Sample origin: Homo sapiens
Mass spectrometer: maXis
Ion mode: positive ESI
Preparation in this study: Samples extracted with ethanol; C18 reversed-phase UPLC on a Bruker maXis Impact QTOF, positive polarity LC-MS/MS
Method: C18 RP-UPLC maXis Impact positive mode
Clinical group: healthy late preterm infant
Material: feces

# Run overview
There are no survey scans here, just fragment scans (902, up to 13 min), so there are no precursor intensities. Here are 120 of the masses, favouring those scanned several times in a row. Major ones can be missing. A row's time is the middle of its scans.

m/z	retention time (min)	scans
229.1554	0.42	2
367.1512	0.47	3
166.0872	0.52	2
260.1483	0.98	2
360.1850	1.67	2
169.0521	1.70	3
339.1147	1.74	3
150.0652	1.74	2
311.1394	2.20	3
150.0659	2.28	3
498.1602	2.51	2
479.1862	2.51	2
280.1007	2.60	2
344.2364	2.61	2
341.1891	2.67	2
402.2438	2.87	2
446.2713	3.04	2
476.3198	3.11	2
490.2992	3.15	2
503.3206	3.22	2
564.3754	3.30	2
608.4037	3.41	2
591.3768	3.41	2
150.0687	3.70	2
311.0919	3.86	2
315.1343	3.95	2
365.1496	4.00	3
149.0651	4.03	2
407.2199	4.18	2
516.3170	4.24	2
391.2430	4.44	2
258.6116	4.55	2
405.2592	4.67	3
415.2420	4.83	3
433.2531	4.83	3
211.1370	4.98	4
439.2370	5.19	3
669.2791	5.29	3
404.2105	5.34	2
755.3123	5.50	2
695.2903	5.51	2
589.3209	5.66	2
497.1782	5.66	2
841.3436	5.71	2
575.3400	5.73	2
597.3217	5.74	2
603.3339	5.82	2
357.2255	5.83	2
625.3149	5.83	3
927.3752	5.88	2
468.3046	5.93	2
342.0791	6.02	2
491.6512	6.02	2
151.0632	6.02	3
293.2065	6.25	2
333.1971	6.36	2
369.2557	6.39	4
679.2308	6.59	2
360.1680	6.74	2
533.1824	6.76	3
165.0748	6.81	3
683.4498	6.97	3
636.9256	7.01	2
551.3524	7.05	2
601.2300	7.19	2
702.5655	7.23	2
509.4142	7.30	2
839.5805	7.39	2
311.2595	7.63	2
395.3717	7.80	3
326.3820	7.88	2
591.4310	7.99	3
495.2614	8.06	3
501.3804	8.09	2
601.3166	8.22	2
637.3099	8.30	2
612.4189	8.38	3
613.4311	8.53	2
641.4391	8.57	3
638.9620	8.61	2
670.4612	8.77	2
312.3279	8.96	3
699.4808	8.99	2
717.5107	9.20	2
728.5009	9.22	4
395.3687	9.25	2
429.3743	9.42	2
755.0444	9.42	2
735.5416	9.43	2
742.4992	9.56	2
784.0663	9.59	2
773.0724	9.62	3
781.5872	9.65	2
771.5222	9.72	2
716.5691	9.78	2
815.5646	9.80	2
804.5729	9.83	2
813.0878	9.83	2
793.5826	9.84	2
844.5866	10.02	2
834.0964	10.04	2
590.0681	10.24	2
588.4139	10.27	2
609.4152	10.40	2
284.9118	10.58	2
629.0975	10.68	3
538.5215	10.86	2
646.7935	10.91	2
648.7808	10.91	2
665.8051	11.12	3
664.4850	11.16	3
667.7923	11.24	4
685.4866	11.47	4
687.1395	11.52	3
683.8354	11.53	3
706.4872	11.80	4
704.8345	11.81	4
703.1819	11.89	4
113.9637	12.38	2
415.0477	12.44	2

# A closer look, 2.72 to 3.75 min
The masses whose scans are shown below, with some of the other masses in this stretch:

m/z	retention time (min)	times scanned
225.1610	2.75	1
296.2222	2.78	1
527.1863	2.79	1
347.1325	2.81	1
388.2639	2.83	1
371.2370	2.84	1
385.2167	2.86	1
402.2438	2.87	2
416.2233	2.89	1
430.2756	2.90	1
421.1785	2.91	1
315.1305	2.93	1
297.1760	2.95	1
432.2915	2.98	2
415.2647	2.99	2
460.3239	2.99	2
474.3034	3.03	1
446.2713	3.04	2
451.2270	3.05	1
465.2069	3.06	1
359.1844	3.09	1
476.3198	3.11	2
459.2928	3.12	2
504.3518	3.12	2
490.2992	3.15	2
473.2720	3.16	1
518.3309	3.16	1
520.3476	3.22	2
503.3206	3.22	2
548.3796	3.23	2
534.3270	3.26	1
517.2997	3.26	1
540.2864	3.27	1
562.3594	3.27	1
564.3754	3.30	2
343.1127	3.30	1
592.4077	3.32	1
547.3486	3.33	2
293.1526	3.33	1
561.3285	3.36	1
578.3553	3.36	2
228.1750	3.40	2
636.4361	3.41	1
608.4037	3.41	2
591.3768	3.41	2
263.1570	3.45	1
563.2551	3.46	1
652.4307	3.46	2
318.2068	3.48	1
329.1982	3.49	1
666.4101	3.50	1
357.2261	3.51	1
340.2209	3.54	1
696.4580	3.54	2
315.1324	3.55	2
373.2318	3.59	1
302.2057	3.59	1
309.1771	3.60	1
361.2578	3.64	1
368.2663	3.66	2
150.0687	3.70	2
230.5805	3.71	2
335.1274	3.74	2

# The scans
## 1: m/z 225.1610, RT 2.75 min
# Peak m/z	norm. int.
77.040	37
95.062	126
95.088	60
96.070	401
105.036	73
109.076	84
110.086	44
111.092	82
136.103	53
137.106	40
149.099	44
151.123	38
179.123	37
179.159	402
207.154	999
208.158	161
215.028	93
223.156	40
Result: Best ion formula, uncertain: C12H21N2O2+. A better scan would help confirm this.

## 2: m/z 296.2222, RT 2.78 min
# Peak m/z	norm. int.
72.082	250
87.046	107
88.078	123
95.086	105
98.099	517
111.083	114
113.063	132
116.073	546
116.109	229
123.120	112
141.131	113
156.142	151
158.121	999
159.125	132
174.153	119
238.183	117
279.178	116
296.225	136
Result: Fragments with one fitting formula: 95.086 C7H11+, 88.078 C4H10NO+, 87.046 C4H7O2+, 72.082 C4H10N+.

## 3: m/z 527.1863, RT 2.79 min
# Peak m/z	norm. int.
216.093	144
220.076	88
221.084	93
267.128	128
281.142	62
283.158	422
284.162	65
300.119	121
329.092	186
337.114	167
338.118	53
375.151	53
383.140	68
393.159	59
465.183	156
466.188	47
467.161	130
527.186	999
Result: Tentative formulas, best first: C23H31N2O12+, score 0.09.

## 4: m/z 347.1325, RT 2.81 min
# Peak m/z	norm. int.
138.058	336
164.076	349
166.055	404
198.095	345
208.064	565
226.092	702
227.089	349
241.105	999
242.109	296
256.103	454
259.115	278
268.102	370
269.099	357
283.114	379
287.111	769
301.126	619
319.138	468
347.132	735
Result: Level 4: C19H20ClFN2O | [M+H]+.
Peaks: 227.089 C15H12FO+; 241.105 C16H14FO+; 319.138 C18H21ClFN2+ (loss of CO); 347.132 precursor

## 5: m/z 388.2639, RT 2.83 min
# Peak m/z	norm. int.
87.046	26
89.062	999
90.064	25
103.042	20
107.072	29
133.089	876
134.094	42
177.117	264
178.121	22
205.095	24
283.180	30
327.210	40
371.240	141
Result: Neutral losses: NH3 to 371.240. Fragments with one fitting formula: 89.062 C4H9O2+.

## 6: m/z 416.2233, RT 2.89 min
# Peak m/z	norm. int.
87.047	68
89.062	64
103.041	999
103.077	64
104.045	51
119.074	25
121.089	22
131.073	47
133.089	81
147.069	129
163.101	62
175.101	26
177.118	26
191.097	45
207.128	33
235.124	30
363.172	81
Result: Likely formula C20H33NO8 ([M+H]+, ion C20H34NO8+). A better scan would help confirm this. (p = 0.81).
Structure candidates for C20H33NO8 [M+H]+, most likely first: COC(=O)CCC(=O)OCCN1C(C)(C)CC(OC(=O)CCC(=O)O)CC1(C)C (in silico), p=0.14; not listed, p=0.86
Peaks: 89.062 C4H9O2+; 103.077 C5H11O2+

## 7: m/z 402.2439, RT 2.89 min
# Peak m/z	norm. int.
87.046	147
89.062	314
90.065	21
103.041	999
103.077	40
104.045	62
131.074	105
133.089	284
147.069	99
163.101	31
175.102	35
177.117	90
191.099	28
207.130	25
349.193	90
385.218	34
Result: Fragments with one fitting formula: 89.062 C4H9O2+, 87.046 C4H7O2+. Tentative formulas, best first: C19H36N3O4S+, score 0.26.

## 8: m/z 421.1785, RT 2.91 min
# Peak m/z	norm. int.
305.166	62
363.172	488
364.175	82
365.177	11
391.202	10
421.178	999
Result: Tentative formulas, best first: C21H29N2O5S+, score 0.38.

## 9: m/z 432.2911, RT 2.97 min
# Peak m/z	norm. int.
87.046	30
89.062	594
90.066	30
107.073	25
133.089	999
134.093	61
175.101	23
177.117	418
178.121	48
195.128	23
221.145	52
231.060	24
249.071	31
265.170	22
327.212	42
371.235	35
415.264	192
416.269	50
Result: Best ion formula, uncertain: C24H38N3O4+. A better scan would help confirm this. (p = 0.60).
Peaks: 415.264 C24H35N2O4+ (loss of NH3)

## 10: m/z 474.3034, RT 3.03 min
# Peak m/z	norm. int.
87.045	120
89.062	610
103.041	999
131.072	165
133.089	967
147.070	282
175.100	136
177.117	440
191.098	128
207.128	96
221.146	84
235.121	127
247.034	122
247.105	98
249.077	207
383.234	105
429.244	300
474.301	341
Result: Neutral losses: C2H7N to 429.244. Fragments with one fitting formula: 89.062 C4H9O2+, 87.045 C4H7O2+.

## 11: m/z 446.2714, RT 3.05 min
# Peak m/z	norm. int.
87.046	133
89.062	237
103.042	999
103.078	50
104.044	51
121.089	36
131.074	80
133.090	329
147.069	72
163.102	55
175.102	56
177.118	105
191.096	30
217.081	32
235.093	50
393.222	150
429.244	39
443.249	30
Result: Fragments with one fitting formula: 89.062 C4H9O2+, 87.046 C4H7O2+.

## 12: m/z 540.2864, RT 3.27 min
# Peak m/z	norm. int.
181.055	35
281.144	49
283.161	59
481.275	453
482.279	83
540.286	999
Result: Best ion formula, uncertain: C25H42N5O6S+. A better scan would help confirm this.

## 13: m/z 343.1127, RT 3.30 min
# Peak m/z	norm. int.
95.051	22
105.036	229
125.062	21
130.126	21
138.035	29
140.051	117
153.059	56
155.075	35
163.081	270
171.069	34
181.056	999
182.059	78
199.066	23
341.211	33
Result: Tentative formulas, best first: C18H19N2O3S+, score 0.18.

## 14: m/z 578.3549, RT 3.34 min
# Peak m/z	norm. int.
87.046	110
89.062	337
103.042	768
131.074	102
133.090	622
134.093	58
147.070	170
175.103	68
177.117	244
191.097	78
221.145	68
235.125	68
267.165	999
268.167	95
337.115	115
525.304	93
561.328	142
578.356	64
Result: Neutral losses: NH3 to 561.328. Fragments with one fitting formula: 87.046 C4H7O2+.

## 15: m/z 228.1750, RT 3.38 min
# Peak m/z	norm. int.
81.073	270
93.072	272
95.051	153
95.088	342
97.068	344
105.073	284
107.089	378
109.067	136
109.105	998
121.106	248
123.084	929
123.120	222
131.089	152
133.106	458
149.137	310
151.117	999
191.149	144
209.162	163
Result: Fragments with one fitting formula: 95.051 C6H7O+.

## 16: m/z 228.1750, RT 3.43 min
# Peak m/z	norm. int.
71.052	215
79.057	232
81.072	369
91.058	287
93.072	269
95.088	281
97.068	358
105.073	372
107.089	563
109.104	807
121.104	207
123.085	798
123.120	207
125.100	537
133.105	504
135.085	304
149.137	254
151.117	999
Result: Unknown.

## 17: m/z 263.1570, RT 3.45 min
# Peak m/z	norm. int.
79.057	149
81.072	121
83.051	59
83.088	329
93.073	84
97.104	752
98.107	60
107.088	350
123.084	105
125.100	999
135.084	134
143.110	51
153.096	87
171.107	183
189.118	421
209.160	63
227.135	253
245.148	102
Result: Neutral losses: H2O to 245.148, 2 H2O to 227.135.

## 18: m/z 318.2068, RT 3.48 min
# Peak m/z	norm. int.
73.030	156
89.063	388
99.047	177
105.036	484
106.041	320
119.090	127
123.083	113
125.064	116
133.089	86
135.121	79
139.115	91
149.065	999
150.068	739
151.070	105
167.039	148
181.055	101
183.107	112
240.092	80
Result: The ion is C19H28NO3+. Much of the strong signal is not assigned to this ion.

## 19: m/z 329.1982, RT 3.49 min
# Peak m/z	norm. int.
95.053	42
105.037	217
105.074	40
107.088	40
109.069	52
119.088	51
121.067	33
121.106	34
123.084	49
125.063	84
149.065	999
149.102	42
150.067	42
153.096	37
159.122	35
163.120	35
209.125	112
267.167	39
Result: Best ion formula, uncertain: C17H29O6+. This ion alone may not settle the call. Much of the strong signal is not assigned to this ion.

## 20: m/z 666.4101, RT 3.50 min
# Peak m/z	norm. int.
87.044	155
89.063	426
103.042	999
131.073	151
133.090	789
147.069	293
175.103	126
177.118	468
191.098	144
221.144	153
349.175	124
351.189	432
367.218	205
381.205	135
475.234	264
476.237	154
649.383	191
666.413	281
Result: Neutral losses: NH3 to 649.383. Fragments with one fitting formula: 87.044 C4H7O2+.

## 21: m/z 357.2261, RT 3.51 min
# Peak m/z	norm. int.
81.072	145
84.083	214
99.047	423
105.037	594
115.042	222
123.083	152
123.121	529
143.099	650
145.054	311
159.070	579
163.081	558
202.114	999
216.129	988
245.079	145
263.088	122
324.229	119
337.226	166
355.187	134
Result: Fragments with one fitting formula: 123.083 C8H11O+.

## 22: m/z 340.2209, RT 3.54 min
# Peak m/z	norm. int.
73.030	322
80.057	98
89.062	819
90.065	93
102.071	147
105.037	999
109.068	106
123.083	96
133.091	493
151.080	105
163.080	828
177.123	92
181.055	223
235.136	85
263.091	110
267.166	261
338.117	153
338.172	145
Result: Fragments with one fitting formula: 73.030 C3H5O2+.

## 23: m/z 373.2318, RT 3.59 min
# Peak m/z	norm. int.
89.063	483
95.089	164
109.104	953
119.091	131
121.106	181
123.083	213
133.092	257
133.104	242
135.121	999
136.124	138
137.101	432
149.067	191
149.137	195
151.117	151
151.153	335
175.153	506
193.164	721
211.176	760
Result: Neutral losses: C6H10O5 to 211.176.

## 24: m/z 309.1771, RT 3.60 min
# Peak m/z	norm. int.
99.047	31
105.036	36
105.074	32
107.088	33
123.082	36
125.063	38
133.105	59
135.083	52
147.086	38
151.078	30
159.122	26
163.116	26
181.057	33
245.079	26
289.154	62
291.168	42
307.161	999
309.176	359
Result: Tentative formulas, best first: C13H30N2O2PS+, score 0.11.

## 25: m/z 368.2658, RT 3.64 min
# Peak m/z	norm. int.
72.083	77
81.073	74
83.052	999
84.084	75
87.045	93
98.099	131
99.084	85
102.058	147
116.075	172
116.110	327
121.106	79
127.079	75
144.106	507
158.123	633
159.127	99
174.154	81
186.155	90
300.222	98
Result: Fragments with one fitting formula: 87.045 C4H7O2+, 72.083 C4H10N+.

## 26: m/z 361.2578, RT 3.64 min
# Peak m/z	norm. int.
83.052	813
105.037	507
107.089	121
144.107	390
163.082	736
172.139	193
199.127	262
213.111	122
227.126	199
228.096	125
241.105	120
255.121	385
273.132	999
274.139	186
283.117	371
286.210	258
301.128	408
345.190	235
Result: No confident match or formula.

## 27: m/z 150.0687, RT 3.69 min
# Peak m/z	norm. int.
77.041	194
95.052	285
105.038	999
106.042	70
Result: Tentative formulas, best first: C4H12N3OS+, score 0.11.

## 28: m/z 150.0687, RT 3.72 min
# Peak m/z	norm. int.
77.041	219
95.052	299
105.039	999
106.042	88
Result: Tentative formulas, best first: C4H12N3OS+, score 0.13.

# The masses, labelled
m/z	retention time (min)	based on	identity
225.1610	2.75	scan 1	tentatively C12H21N2O2+
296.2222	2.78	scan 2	not assigned
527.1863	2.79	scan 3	not assigned
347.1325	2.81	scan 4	probably C19H20ClFN2O [M+H]+
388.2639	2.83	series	probably an ethoxylated polymer, in a series 44.026 Da apart in neutral mass
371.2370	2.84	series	probably an ethoxylated polymer, in a series 44.026 Da apart in neutral mass
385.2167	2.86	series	probably an ethoxylated polymer, in a series 44.026 Da apart in neutral mass
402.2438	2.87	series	probably an ethoxylated polymer, in a series 44.026 Da apart in neutral mass
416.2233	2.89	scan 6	probably C20H33NO8 [M+H]+
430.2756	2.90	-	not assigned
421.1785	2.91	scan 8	not assigned
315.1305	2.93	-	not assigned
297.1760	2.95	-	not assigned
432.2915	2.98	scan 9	tentatively C24H38N3O4+
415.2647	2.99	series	probably an ethoxylated polymer, in a series 44.026 Da apart in neutral mass
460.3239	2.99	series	probably an ethoxylated polymer, in a series 44.026 Da apart in neutral mass
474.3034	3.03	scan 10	not assigned
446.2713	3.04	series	probably an ethoxylated polymer, in a series 44.026 Da apart in neutral mass
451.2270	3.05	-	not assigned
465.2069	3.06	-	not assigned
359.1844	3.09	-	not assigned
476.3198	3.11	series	probably an ethoxylated polymer, in a series 44.026 Da apart in neutral mass
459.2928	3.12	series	probably an ethoxylated polymer, in a series 44.026 Da apart in neutral mass
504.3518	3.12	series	probably an ethoxylated polymer, in a series 44.026 Da apart in neutral mass
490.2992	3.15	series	probably an ethoxylated polymer, in a series 44.026 Da apart in neutral mass
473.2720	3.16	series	probably an ethoxylated polymer, in a series 44.026 Da apart in neutral mass
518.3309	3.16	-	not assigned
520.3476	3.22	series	probably an ethoxylated polymer, in a series 44.026 Da apart in neutral mass
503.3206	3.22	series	probably an ethoxylated polymer, in a series 44.026 Da apart in neutral mass
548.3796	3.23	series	probably an ethoxylated polymer, in a series 44.026 Da apart in neutral mass
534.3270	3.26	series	probably an ethoxylated polymer, in a series 44.026 Da apart in neutral mass
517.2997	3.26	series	probably an ethoxylated polymer, in a series 44.026 Da apart in neutral mass
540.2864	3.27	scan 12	tentatively C25H42N5O6S+
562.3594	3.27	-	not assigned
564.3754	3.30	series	probably an ethoxylated polymer, in a series 44.026 Da apart in neutral mass
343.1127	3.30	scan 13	not assigned
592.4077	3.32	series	probably an ethoxylated polymer, in a series 44.026 Da apart in neutral mass
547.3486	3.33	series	probably an ethoxylated polymer, in a series 44.026 Da apart in neutral mass
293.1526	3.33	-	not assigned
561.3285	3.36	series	probably an ethoxylated polymer, in a series 44.026 Da apart in neutral mass
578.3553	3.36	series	probably an ethoxylated polymer, in a series 44.026 Da apart in neutral mass
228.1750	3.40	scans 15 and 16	not assigned
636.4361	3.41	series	probably an ethoxylated polymer, in a series 44.026 Da apart in neutral mass
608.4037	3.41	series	probably an ethoxylated polymer, in a series 44.026 Da apart in neutral mass
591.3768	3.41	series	probably an ethoxylated polymer, in a series 44.026 Da apart in neutral mass
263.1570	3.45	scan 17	not assigned
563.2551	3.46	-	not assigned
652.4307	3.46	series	probably an ethoxylated polymer, in a series 44.026 Da apart in neutral mass
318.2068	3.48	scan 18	probably C19H28NO3+ (the spectrum may be mixed)
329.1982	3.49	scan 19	tentatively C17H29O6+ (the spectrum may be mixed)
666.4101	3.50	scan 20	not assigned
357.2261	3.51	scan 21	not assigned
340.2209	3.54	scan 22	not assigned
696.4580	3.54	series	probably an ethoxylated polymer, in a series 44.026 Da apart in neutral mass
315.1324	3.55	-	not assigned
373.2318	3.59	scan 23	not assigned
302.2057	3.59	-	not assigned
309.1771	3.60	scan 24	not assigned
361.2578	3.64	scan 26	not assigned
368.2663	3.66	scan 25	not assigned
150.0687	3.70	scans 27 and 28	not assigned
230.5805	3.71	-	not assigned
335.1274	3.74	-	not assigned